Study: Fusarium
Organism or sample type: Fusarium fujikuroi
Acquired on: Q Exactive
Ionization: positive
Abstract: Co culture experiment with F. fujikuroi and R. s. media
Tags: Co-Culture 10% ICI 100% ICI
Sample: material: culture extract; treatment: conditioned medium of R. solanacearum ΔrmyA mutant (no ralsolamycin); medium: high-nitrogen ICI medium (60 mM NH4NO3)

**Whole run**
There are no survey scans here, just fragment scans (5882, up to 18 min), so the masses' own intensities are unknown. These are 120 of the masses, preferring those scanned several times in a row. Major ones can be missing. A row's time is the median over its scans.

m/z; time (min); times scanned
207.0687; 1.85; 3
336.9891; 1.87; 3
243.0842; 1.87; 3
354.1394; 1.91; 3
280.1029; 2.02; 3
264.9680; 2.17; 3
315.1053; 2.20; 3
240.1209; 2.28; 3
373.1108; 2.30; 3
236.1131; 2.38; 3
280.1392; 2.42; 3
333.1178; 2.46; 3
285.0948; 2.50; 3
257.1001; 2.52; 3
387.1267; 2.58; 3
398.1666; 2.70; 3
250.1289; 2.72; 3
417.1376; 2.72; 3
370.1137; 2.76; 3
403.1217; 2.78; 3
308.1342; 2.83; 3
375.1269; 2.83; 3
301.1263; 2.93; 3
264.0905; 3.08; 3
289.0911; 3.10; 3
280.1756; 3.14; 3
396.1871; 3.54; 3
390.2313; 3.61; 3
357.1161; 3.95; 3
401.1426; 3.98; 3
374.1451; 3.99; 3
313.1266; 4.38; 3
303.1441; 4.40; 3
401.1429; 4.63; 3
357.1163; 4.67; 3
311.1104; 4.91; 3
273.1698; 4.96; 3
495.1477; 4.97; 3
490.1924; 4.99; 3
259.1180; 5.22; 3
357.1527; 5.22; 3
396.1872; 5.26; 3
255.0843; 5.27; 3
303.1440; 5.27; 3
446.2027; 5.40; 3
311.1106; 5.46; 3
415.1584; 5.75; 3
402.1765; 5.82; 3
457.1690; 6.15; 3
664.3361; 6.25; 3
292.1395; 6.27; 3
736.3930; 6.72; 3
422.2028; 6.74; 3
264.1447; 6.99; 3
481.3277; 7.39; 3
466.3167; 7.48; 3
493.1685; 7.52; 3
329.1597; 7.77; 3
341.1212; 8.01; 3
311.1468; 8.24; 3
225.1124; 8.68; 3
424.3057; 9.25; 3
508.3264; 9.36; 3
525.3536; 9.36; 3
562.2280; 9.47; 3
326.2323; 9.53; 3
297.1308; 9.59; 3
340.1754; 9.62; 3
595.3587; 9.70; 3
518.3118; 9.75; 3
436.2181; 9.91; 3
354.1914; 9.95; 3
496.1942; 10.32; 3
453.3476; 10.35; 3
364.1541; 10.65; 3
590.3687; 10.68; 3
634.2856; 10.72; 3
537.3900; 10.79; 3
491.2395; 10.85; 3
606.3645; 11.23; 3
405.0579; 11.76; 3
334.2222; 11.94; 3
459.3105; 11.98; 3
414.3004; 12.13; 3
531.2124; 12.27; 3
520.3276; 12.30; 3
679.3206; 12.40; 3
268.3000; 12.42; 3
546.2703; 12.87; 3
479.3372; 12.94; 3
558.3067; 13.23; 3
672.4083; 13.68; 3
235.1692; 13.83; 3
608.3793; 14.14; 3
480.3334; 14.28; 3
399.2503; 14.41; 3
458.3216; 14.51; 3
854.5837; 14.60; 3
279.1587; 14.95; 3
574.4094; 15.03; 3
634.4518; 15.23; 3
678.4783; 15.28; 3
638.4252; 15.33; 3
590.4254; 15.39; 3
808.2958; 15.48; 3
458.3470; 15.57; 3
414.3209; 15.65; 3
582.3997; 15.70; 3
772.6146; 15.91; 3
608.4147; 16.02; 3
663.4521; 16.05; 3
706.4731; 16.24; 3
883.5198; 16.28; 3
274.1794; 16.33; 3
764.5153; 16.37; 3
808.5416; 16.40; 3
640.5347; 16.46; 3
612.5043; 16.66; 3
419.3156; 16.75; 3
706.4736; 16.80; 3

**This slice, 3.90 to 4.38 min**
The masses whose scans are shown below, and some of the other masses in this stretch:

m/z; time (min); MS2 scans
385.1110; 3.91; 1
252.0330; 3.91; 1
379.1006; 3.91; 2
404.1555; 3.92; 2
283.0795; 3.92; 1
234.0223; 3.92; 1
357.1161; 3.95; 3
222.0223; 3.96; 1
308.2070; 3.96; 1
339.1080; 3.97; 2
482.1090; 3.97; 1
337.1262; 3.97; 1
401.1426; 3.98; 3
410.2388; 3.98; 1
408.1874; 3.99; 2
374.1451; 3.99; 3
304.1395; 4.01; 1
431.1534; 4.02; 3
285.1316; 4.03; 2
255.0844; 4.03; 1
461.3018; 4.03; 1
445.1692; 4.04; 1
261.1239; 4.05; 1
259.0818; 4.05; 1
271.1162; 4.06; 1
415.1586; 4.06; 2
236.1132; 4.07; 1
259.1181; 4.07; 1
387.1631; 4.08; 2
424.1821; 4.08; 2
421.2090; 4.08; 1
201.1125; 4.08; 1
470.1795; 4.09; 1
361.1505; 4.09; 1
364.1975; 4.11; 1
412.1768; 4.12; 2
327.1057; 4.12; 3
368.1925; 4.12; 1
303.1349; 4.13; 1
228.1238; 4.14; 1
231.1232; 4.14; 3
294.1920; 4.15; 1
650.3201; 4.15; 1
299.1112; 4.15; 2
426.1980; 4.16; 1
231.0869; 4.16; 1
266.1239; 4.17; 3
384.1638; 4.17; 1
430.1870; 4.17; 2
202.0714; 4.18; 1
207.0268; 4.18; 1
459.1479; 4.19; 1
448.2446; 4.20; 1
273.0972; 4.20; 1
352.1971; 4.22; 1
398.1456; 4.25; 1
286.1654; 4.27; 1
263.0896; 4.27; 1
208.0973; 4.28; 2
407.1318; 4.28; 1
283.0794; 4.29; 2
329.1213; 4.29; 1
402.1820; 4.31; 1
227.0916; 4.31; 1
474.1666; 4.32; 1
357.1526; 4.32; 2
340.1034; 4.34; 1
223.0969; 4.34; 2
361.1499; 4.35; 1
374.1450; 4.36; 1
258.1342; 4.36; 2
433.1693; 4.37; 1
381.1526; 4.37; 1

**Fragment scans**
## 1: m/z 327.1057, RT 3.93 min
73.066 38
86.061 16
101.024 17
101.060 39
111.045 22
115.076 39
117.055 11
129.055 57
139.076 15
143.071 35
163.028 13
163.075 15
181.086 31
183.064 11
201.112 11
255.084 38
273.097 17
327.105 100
By mass alone: 117.055 C5H9O3+, 101.060 C5H9O2+, 101.024 C4H5O3+, 86.061 C4H8NO+, 73.066 C4H9O+. No confident formula. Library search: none.

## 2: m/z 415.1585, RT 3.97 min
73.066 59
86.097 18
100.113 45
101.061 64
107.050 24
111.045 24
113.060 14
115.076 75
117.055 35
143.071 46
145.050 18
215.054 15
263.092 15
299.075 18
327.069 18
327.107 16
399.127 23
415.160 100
By mass alone: 117.055 C5H9O3+, 113.060 C6H9O2+, 101.061 C5H9O2+, 100.113 C6H14N+, 86.097 C5H12N+, 73.066 C4H9O+. Often a marker: 86.097 (leucine or isoleucine immonium); isomers are possible. No confident formula. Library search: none.

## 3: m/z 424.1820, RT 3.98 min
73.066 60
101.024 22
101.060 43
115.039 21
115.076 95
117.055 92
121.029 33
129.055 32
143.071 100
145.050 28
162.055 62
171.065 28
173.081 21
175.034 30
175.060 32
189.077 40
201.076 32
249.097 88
Formula candidates: C17H30NO11+, score 0.53. Under C17H30NO11+: assigned ions: 249.097 C10H17O7+, 201.076 C9H13O5+, 189.077 C8H13O5+, 175.060 C7H11O5+, 173.081 C8H13O4+, 171.065 C8H11O4+, 162.055 C9H8NO2+, 145.050 C6H9O4+, 129.055 C6H9O3+, 121.029 C7H5O2+, 117.055 C5H9O3+, 115.076 C6H11O2+, 115.039 C5H7O3+, 101.060 C5H9O2+, 101.024 C4H5O3+, 73.066 C4H9O+. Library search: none.

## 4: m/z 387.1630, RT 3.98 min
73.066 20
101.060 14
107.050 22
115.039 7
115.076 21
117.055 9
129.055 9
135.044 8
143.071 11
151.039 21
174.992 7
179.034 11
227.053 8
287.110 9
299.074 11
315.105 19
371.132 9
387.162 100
By mass alone: 117.055 C5H9O3+, 115.039 C5H7O3+, 107.050 C7H7O+, 101.060 C5H9O2+, 73.066 C4H9O+. Formula candidates: C16H28NaO9+, score 0.20. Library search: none.

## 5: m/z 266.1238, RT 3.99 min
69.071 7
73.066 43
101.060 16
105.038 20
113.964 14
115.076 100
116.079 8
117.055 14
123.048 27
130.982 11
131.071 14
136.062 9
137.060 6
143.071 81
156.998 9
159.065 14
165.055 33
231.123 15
By mass alone: 117.055 C5H9O3+, 73.066 C4H9O+, 69.071 C5H9+. Formula candidates: C10H20NO7+, score 0.30. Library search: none.

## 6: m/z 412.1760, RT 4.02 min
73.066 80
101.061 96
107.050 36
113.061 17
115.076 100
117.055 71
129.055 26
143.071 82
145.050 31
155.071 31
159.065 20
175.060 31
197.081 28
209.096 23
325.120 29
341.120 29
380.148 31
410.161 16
Mass differences fit C8H13NO5 to 209.096. Formula candidates: C23H26NO6+, score 0.73. Top candidate: [M+H]+ of C23H25NO6. Under C23H26NO6+: peaks explained: 341.120 C23H17O3+, 209.096 C15H13O+, 197.081 C10H13O4+, 175.060 C7H11O5+, 159.065 C7H11O4+, 155.071 C8H11O3+, 145.050 C6H9O4+, 129.055 C6H9O3+, 117.055 C5H9O3+, 115.076 C6H11O2+, 113.061 C6H9O2+, 107.050 C7H7O+, 101.061 C5H9O2+, 73.066 C4H9O+. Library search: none.

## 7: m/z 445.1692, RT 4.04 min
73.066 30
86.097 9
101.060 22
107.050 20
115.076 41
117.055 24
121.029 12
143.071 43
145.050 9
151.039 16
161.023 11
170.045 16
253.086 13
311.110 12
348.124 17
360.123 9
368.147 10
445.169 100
By mass alone: 117.055 C5H9O3+, 101.060 C5H9O2+, 86.097 C5H12N+, 73.066 C4H9O+. Often a marker: 86.097 (leucine or isoleucine immonium); isomers are possible. No confident formula. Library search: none.

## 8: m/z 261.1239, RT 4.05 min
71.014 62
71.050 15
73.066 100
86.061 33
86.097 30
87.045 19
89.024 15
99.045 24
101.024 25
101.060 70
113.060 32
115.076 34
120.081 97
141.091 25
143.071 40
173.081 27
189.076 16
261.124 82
Ion C14H17N2O3+, likely [M+H]+ of C14H16N2O3; structure open. Class: Carboxylic acids and derivatives.
Chance of each structure for C14H16N2O3 [M+H]+: cyclo(Phe-4-Hyp), O=C1C(Cc2ccccc2)N=C(O)C2CC(O)CN12, p=0.13; cyclo(-L-Phe-D-6-Hyp), O=C1C(Cc2ccccc2)N=C(O)C2(O)CCCN12, p=0.13; none of these, p=0.74
Assigned peaks: 71.014 C3H3O2+; 71.050 C4H7O+; 73.066 C4H9O+; 86.061 C4H8NO+; 86.097 C5H12N+; 87.045 C4H7O2+; 89.024 C3H5O3+; 99.045 C5H7O2+; 101.024 C4H5O3+; 101.060 C5H9O2+; 113.060 C6H9O2+; 115.076 C6H11O2+; 120.081 C8H10N+; 141.091 C8H13O2+; 261.124 C14H17N2O3+ (precursor)

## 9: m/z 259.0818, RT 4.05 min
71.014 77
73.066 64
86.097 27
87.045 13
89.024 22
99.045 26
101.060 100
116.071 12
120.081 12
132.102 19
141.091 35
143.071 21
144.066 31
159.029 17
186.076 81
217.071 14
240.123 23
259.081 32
By mass alone: 120.081 C8H10N+, 116.071 C5H10NO2+, 101.060 C5H9O2+, 99.045 C5H7O2+, 89.024 C3H5O3+, 87.045 C4H7O2+, 73.066 C4H9O+, 71.014 C3H3O2+. Formula candidates: C12H11N4O3+, score 0.11. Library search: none.

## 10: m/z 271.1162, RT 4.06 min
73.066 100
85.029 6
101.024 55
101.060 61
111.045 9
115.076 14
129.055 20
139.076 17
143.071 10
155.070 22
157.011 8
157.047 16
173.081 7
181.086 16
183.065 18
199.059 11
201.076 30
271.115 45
Mass differences fit C5H8O4 to 139.076. By mass alone: 101.060 C5H9O2+, 101.024 C4H5O3+, 85.029 C4H5O2+, 73.066 C4H9O+. Formula candidates: C13H19O6+, score 0.34. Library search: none.

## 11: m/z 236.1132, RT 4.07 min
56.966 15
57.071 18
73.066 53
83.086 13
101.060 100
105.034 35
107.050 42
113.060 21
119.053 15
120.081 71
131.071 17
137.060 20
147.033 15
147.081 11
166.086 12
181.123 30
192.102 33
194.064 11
Tentative composition C9H18NO6+. This spectrum alone may not be enough to confirm it.
Assigned peaks: 57.071 C4H9+; 73.066 C4H9O+; 83.086 C6H11+; 101.060 C5H9O2+; 105.034 C7H5O+; 107.050 C7H7O+; 113.060 C6H9O2+; 131.071 C6H11O3+; 137.060 C8H9O2+

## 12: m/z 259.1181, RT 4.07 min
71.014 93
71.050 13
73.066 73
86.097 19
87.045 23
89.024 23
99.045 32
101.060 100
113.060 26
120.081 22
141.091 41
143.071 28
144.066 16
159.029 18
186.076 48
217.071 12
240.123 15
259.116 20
Mass differences fit C6H10O4 to 113.060. By mass alone: 120.081 C8H10N+, 101.060 C5H9O2+, 99.045 C5H7O2+, 89.024 C3H5O3+, 87.045 C4H7O2+, 86.097 C5H12N+, 73.066 C4H9O+, 71.050 C4H7O+, 71.014 C3H3O2+. Often a marker: 120.081 (phenylalanine immonium), 86.097 (leucine or isoleucine immonium); isomers are possible. No confident formula. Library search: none.

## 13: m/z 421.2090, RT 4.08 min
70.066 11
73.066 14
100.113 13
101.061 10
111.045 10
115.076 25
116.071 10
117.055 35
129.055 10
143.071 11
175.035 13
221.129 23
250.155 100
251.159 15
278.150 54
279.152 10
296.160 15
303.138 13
By mass alone: 117.055 C5H9O3+, 116.071 C5H10NO2+, 111.045 C6H7O2+, 101.061 C5H9O2+, 100.113 C6H14N+, 73.066 C4H9O+, 70.066 C4H8N+. No confident formula. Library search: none.

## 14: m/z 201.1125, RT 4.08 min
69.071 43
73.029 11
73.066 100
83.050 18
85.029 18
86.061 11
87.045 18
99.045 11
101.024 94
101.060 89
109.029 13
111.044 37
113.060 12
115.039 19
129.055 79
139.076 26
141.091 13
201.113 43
Composition C10H17O4+; not identified further.
Assigned peaks: 69.071 C5H9+; 73.029 C3H5O2+; 73.066 C4H9O+; 83.050 C5H7O+; 85.029 C4H5O2+; 87.045 C4H7O2+; 99.045 C5H7O2+; 101.024 C4H5O3+; 101.060 C5H9O2+; 109.029 C6H5O2+; 111.044 C6H7O2+; 113.060 C6H9O2+; 115.039 C5H7O3+; 129.055 C6H9O3+; 139.076 C8H11O2+; 141.091 C8H13O2+; 201.113 C10H17O4+ (precursor)

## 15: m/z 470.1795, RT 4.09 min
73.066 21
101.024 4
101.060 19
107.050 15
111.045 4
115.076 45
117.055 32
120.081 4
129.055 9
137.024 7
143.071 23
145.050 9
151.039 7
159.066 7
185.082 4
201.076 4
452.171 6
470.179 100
Ion C23H29NNaO8+, likely [M+Na]+ of C23H29NO8; structure open. This ion alone may not settle the call.
Assigned peaks: 73.066 C4H9O+; 101.024 C4H5O3+; 101.060 C5H9O2+; 107.050 C7H7O+; 111.045 C6H7O2+; 115.076 C6H11O2+; 117.055 C5H9O3+; 120.081 C8H10N+; 129.055 C6H9O3+; 137.024 C7H5O3+; 145.050 C6H9O4+; 151.039 C8H7O3+; 159.066 C7H11O4+; 185.082 C9H13O4+; 201.076 C9H13O5+; 452.171 C23H27NNaO7+; 470.179 C23H29NNaO8+ (precursor)

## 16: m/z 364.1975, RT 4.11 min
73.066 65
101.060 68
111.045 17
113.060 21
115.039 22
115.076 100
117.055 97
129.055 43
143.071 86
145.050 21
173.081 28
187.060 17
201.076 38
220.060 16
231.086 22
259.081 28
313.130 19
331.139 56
By mass alone: 117.055 C5H9O3+, 115.039 C5H7O3+, 101.060 C5H9O2+, 73.066 C4H9O+. Formula candidates: C16H30NO8+, score 0.45. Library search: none.

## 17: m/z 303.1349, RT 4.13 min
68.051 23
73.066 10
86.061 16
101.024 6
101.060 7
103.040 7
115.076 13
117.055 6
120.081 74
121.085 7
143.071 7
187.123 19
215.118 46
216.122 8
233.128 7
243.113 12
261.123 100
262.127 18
Ion C16H19N2O4+, likely [M+H]+ of C16H18N2O4; structure open. Class: Carboxylic acids and derivatives.
Assigned peaks: 68.051 C4H6N+; 73.066 C4H9O+; 86.061 C4H8NO+; 101.024 C4H5O3+; 101.060 C5H9O2+; 103.040 C4H7O3+; 115.076 C6H11O2+; 117.055 C5H9O3+; 120.081 C8H10N+; 187.123 C12H15N2+; 215.118 C13H15N2O+; 233.128 C13H17N2O2+; 243.113 C14H15N2O2+; 261.123 C14H17N2O3+

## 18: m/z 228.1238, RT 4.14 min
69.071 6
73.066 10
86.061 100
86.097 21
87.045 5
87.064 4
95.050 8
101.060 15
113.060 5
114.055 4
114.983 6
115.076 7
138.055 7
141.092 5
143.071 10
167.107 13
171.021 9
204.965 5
Ion C11H18NO4+, likely [M+H]+ of C11H17NO4; structure open.
Assigned peaks: 69.071 C5H9+; 73.066 C4H9O+; 86.061 C4H8NO+; 86.097 C5H12N+; 87.045 C4H7O2+; 95.050 C6H7O+; 101.060 C5H9O2+; 113.060 C6H9O2+; 114.055 C5H8NO2+; 115.076 C6H11O2+; 138.055 C7H8NO2+; 141.092 C8H13O2+; 167.107 C10H15O2+

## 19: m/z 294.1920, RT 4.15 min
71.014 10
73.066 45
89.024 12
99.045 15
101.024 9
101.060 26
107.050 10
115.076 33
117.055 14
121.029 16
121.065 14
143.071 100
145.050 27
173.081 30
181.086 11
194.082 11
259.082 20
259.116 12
By mass alone: 117.055 C5H9O3+, 101.060 C5H9O2+, 89.024 C3H5O3+, 73.066 C4H9O+, 71.014 C3H3O2+. Formula candidates: C13H28NO6+, score 0.34. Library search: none.

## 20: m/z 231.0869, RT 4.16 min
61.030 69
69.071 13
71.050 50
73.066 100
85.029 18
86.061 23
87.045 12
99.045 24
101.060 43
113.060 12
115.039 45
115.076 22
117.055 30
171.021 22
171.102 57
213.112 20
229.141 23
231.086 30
Mass differences fit C5H8O4 to 99.045, C6H10O4 to 85.029. By mass alone: 117.055 C5H9O3+, 115.039 C5H7O3+, 101.060 C5H9O2+, 99.045 C5H7O2+, 87.045 C4H7O2+, 86.061 C4H8NO+, 85.029 C4H5O2+, 73.066 C4H9O+, 71.050 C4H7O+, 69.071 C5H9+, 61.030 C2H5O2+. No confident formula. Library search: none.

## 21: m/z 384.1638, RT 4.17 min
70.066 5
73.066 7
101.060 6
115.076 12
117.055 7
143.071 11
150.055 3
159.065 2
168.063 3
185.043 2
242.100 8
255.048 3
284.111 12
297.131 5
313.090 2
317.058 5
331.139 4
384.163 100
By mass alone: 117.055 C5H9O3+, 101.060 C5H9O2+, 73.066 C4H9O+, 70.066 C4H8N+. Often a marker: 70.066 (proline immonium); isomers are possible. No confident formula. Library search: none.

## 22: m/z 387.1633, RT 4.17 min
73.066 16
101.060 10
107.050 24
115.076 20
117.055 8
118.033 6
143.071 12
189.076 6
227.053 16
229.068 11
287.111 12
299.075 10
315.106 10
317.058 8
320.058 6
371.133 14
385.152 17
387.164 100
By mass alone: 117.055 C5H9O3+, 101.060 C5H9O2+, 73.066 C4H9O+. No confident formula. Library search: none.

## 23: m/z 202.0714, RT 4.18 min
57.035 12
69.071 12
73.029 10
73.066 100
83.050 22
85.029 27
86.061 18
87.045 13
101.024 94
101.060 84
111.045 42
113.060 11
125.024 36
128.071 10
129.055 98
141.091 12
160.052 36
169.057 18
Mass differences fit C2H2O3 to 128.071. Formula candidates: C8H12NO5+, score 0.75. Under C8H12NO5+: fragments: 129.055 C6H9O3+, 128.071 C6H10NO2+, 125.024 C6H5O3+, 113.060 C6H9O2+, 111.045 C6H7O2+, 101.060 C5H9O2+, 101.024 C4H5O3+, 87.045 C4H7O2+, 86.061 C4H8NO+, 85.029 C4H5O2+, 83.050 C5H7O+, 73.066 C4H9O+, 73.029 C3H5O2+, 69.071 C5H9+, 57.035 C3H5O+. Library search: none.

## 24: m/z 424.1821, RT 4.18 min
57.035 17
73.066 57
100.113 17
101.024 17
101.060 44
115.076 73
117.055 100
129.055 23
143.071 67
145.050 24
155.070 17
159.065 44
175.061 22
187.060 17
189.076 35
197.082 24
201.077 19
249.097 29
Formula candidates: C17H30NO11+, score 0.58. Under C17H30NO11+: fragments: 249.097 C10H17O7+, 201.077 C9H13O5+, 197.082 C10H13O4+, 189.076 C8H13O5+, 187.060 C8H11O5+, 175.061 C7H11O5+, 159.065 C7H11O4+, 155.070 C8H11O3+, 145.050 C6H9O4+, 129.055 C6H9O3+, 117.055 C5H9O3+, 115.076 C6H11O2+, 101.060 C5H9O2+, 101.024 C4H5O3+, 73.066 C4H9O+, 57.035 C3H5O+. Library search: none.

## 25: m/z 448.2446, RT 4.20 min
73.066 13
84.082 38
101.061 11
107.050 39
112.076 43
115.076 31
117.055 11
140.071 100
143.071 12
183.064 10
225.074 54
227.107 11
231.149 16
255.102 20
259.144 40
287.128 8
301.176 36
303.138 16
By mass alone: 117.055 C5H9O3+, 101.061 C5H9O2+, 84.082 C5H10N+, 73.066 C4H9O+. Often a marker: 84.082 (lysine or pipecolate immonium); isomers are possible. No confident formula. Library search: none.

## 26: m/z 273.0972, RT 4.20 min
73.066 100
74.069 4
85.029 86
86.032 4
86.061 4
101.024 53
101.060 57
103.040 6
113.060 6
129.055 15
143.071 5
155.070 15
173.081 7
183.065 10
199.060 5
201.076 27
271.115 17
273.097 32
Tentative composition C12H17O7+.
Assigned peaks: 73.066 C4H9O+; 85.029 C4H5O2+; 101.024 C4H5O3+; 101.060 C5H9O2+; 103.040 C4H7O3+; 113.060 C6H9O2+; 129.055 C6H9O3+; 155.070 C8H11O3+; 173.081 C8H13O4+; 183.065 C9H11O4+; 199.060 C9H11O5+; 201.076 C9H13O5+; 273.097 C12H17O7+ (precursor)

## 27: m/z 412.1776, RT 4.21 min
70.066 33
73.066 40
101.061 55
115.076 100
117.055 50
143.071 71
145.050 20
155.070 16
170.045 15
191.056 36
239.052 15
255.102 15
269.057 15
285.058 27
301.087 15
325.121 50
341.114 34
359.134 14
By mass alone: 117.055 C5H9O3+, 101.061 C5H9O2+, 73.066 C4H9O+, 70.066 C4H8N+. Often a marker: 70.066 (proline immonium); isomers are possible. No confident formula. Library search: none.

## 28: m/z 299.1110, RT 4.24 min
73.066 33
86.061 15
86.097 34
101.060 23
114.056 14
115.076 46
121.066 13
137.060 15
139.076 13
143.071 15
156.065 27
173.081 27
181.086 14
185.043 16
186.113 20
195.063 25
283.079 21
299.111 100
Mass differences fit C6H10O5 to 137.060. By mass alone: 121.066 C8H9O+, 114.056 C5H8NO2+, 101.060 C5H9O2+, 86.097 C5H12N+, 86.061 C4H8NO+, 73.066 C4H9O+. Often a marker: 86.097 (leucine or isoleucine immonium); isomers are possible. No confident formula. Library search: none.

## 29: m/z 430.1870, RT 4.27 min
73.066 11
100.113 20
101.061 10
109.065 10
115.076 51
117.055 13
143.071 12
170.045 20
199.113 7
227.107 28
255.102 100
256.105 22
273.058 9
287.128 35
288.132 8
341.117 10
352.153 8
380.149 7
Ion C23H28NO7+, likely [M+H]+ of C23H27NO7; structure open. A better scan would help confirm this.
Assigned peaks: 73.066 C4H9O+; 100.113 C6H14N+; 101.061 C5H9O2+; 109.065 C7H9O+; 115.076 C6H11O2+; 117.055 C5H9O3+; 170.045 C7H8NO4+; 199.113 C14H15O+; 227.107 C15H15O2+; 255.102 C16H15O3+; 287.128 C17H19O4+; 341.117 C23H17O3+; 380.149 C22H22NO5+

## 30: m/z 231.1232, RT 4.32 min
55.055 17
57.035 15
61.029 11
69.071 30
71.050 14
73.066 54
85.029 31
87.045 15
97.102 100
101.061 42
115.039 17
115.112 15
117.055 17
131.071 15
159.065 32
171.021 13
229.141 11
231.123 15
Tentative composition C11H19O5+. A better scan would help confirm this.
Assigned peaks: 55.055 C4H7+; 57.035 C3H5O+; 61.029 C2H5O2+; 69.071 C5H9+; 71.050 C4H7O+; 73.066 C4H9O+; 85.029 C4H5O2+; 87.045 C4H7O2+; 97.102 C7H13+; 101.061 C5H9O2+; 115.039 C5H7O3+; 115.112 C7H15O+; 117.055 C5H9O3+; 131.071 C6H11O3+; 159.065 C7H11O4+; 231.123 C11H19O5+ (precursor)

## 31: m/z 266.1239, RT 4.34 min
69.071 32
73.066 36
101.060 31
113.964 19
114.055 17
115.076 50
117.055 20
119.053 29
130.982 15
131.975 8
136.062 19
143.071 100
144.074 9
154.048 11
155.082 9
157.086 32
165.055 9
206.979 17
By mass alone: 117.055 C5H9O3+, 114.055 C5H8NO2+, 73.066 C4H9O+, 69.071 C5H9+. Formula candidates: C10H20NO7+, score 0.34. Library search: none.

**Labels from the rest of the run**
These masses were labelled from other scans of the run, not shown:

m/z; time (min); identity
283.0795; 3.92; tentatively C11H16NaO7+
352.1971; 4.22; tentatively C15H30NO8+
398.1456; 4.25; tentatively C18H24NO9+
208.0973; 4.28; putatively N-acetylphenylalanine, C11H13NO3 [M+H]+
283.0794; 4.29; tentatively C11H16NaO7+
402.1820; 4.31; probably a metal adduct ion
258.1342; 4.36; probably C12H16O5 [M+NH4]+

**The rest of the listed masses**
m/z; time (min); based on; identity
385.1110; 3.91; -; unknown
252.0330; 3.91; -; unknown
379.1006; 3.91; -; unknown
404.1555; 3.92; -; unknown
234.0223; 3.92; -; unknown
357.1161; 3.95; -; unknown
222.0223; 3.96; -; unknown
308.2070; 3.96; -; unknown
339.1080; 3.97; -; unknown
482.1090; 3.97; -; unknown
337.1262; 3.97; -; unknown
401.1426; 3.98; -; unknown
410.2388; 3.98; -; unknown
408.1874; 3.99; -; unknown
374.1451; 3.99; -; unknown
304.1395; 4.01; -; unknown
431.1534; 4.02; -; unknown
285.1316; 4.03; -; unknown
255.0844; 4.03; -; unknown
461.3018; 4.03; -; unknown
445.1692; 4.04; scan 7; unknown
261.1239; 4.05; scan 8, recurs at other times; probably C14H16N2O3 [M+H]+ (perhaps background, or a peak's tail)
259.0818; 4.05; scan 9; unknown
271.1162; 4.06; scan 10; unknown
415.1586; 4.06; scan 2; unknown
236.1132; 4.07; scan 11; tentatively C9H18NO6+
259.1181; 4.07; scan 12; unknown
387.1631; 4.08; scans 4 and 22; unknown
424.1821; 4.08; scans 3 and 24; unknown
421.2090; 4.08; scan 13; unknown
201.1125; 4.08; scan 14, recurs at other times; C10H17O4+ (perhaps background, or a peak's tail)
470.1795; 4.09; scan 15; probably C23H29NO8 [M+Na]+
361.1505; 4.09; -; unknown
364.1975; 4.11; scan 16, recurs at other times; unknown (perhaps background, or a peak's tail)
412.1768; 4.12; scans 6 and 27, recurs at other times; unknown (perhaps background, or a peak's tail)
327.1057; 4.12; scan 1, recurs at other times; unknown (perhaps background, or a peak's tail)
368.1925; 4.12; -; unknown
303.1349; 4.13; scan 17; probably C16H18N2O4 [M+H]+
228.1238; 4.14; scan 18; probably C11H17NO4 [M+H]+
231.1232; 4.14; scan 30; tentatively C11H19O5+
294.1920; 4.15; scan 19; unknown
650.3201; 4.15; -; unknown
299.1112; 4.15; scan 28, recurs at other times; unknown (perhaps background, or a peak's tail)
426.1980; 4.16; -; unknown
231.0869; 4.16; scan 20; unknown
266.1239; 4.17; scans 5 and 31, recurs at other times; unknown (perhaps background, or a peak's tail)
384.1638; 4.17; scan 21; unknown
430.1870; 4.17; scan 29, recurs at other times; probably C23H27NO7 [M+H]+ (perhaps background, or a peak's tail)
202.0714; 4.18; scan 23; unknown
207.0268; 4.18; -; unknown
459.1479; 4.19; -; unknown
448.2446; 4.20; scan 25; unknown
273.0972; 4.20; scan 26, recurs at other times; tentatively C12H17O7+ (perhaps background, or a peak's tail)
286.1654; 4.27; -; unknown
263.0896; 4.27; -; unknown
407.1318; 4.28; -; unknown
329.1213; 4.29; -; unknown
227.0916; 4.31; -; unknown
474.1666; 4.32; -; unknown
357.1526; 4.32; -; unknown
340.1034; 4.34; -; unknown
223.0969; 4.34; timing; probably [M+H-H2O]+ of the molecule that gives 258.1342 (C12H16O5)
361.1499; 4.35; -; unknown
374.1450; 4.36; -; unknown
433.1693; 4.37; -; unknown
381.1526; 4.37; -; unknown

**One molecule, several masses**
- At 4.36 min, 2 masses probably come from one molecule, C12H16O5: 258.1342 [M+NH4]+ and 223.0969 [M+H-H2O]+.